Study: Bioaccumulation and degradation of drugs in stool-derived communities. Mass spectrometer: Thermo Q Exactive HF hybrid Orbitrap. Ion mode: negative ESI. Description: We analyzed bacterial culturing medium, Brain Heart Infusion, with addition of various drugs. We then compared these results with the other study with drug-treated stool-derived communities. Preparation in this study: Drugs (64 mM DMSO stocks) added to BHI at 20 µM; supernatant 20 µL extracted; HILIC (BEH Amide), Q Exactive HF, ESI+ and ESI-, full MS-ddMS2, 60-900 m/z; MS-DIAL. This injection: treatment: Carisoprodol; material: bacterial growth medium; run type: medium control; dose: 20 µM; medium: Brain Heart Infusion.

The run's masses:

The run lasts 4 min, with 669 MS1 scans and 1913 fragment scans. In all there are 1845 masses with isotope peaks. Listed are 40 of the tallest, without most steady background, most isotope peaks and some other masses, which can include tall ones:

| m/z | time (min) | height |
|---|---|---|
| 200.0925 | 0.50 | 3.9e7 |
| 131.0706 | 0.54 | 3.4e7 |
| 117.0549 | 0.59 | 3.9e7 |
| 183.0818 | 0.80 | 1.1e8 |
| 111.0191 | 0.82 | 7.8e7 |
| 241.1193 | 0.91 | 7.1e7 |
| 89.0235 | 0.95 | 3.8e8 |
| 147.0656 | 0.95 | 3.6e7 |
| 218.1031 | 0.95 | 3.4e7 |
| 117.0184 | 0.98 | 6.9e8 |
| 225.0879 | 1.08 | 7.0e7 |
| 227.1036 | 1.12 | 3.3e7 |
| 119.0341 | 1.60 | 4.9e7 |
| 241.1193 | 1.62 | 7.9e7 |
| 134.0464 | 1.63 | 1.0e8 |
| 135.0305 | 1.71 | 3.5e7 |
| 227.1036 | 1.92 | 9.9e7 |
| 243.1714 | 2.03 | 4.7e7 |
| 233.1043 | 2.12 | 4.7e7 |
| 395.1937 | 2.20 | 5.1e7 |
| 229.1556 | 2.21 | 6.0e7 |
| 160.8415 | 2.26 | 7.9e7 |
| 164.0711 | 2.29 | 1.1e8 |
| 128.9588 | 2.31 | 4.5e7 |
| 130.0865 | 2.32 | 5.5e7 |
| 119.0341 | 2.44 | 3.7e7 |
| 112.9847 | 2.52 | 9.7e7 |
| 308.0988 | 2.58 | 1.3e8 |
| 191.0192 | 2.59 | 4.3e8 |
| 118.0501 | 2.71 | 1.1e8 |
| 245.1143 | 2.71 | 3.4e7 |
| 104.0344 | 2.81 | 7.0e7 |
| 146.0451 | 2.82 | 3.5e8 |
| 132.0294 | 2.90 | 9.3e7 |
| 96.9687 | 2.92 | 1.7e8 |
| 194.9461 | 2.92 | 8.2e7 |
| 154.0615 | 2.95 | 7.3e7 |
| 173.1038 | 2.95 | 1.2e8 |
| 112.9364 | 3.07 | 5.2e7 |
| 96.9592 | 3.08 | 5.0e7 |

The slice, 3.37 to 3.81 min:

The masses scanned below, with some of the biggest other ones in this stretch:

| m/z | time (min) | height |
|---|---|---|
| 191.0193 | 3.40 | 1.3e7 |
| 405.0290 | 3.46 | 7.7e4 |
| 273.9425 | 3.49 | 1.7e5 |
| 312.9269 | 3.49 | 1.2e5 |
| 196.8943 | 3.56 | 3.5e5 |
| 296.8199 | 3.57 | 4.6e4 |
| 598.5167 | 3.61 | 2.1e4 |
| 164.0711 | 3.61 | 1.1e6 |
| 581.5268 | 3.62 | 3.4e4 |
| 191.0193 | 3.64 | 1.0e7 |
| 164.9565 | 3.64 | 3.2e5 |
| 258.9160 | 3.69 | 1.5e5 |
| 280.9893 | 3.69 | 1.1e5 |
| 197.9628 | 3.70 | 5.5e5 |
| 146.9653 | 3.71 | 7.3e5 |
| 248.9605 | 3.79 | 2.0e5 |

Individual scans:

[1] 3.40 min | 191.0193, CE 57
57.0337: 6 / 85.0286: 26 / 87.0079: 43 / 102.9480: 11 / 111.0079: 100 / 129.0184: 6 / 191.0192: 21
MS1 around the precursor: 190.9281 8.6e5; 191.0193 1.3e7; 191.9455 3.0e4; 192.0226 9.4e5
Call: Citric acid, C6H8O7, [M-H]-, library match (level 2). SMILES O=C(O)CC(O)(CC(=O)O)C(=O)O.
Peak formulas, by exact mass: m/z 191.0192 precursor; m/z 129.0184 C5H5O4- (CH2O3 lost); m/z 111.0079 C5H3O3- (CH4O4 lost); m/z 87.0079 C3H3O3-; m/z 85.0286 C4H5O2-; m/z 57.0337 C3H5O-

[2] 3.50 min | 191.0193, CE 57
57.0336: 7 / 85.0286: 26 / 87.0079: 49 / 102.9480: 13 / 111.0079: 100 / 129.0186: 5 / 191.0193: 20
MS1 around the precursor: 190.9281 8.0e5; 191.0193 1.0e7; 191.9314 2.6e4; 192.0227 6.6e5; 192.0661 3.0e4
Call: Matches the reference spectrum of Citric acid. Formula C6H8O7, ion [M-H]-, structure O=C(O)CC(O)(CC(=O)O)C(=O)O.
Peak formulas, by exact mass: m/z 191.0193 precursor; m/z 129.0186 C5H5O4- (CH2O3 lost); m/z 111.0079 C5H3O3- (CH4O4 lost); m/z 87.0079 C3H3O3-; m/z 85.0286 C4H5O2-; m/z 57.0336 C3H5O-

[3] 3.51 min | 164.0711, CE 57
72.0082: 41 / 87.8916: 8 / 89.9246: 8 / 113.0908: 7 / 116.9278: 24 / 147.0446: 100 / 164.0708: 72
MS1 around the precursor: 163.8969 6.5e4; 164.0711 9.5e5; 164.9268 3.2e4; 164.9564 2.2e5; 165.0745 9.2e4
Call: [M-H]- of C9H11NO2: Phenylalanine, NC(Cc1ccccc1)C(=O)O.
Peak formulas, by exact mass: m/z 164.0708 precursor; m/z 147.0446 C9H7O2- (NH3 lost); m/z 72.0082 C2H2NO2- (C7H8 lost)
Structure candidates for C9H11NO2 [M-H]-, most likely first: Phenylalanine, NC(Cc1ccccc1)C(=O)O, p=0.94; not listed, p=0.06

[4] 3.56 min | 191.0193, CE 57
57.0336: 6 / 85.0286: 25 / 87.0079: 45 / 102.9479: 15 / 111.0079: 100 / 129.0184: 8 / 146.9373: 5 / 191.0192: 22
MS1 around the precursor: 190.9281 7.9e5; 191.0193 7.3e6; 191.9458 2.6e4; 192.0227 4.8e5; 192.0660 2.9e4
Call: [M-H]- of Citric acid (C6H8O7); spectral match. C(C(=O)O)C(O)(CC(=O)O)C(=O)O.
Peak formulas, by exact mass: m/z 191.0192 precursor; m/z 129.0184 C5H5O4- (CH2O3 lost); m/z 111.0079 C5H3O3- (CH4O4 lost); m/z 87.0079 C3H3O3-; m/z 85.0286 C4H5O2-; m/z 57.0336 C3H5O-

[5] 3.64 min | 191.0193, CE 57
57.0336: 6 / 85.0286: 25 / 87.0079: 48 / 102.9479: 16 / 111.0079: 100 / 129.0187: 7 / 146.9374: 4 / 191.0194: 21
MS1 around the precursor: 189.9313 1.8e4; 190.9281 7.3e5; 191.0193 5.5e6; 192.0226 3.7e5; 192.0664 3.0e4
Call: Citric acid, C6H8O7, [M-H]-, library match (level 2). SMILES O=C(O)CC(O)(CC(=O)O)C(=O)O.
Peak formulas, by exact mass: m/z 191.0194 precursor; m/z 129.0187 C5H5O4- (CH2O3 lost); m/z 111.0079 C5H3O3- (CH4O4 lost); m/z 87.0079 C3H3O3-; m/z 85.0286 C4H5O2-; m/z 57.0336 C3H5O-

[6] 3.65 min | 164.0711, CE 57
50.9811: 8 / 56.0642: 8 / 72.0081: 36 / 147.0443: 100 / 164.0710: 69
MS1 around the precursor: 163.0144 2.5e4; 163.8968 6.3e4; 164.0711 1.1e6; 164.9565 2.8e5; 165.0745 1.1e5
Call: C9H10NO2-; most likely C9H11NO2 as [M-H]-. No structure assigned.
Peak formulas, by exact mass: m/z 164.0710 precursor; m/z 147.0443 C9H7O2- (NH3 lost); m/z 72.0081 C2H2NO2- (C7H8 lost)

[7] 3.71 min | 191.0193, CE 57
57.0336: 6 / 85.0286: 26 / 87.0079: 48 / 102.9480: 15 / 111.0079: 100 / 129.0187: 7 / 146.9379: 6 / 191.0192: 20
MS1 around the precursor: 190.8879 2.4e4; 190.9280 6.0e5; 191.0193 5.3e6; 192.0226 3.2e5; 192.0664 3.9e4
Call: [M-H]- of Citric acid (C6H8O7); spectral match. O=C(O)CC(O)(CC(=O)O)C(=O)O.
Peak formulas, by exact mass: m/z 191.0192 precursor; m/z 129.0187 C5H5O4- (CH2O3 lost); m/z 111.0079 C5H3O3- (CH4O4 lost); m/z 87.0079 C3H3O3-; m/z 85.0286 C4H5O2-; m/z 57.0336 C3H5O-

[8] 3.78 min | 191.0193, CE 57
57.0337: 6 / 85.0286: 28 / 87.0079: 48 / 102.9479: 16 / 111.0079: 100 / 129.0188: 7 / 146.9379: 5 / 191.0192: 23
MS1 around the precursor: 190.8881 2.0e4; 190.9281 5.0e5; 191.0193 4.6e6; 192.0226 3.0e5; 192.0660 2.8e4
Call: Citric acid, C6H8O7, [M-H]-, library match (level 2). SMILES C(=O)(O)CC(O)(CC(=O)O)C(=O)O.
Peak formulas, by exact mass: m/z 191.0192 precursor; m/z 129.0188 C5H5O4- (CH2O3 lost); m/z 111.0079 C5H3O3- (CH4O4 lost); m/z 87.0079 C3H3O3-; m/z 85.0286 C4H5O2-; m/z 57.0337 C3H5O-

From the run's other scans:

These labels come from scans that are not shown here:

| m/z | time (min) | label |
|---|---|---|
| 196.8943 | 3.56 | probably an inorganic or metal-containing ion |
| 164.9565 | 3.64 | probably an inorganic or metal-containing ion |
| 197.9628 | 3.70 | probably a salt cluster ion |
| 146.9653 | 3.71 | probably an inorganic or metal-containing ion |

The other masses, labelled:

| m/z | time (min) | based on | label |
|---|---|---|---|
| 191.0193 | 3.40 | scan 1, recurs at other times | putatively Citric acid, C6H8O7 [M-H]- (perhaps background, or a peak's tail) |
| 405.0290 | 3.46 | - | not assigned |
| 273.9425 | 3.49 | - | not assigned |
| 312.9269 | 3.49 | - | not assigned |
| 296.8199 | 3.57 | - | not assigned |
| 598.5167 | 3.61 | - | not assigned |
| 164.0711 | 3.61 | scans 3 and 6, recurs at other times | Phenylalanine, C9H11NO2 [M-H]- (perhaps background, or a peak's tail) |
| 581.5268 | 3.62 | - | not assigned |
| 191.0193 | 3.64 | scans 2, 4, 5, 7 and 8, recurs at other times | putatively Citric acid, C6H8O7 [M-H]- (perhaps background, or a peak's tail) |
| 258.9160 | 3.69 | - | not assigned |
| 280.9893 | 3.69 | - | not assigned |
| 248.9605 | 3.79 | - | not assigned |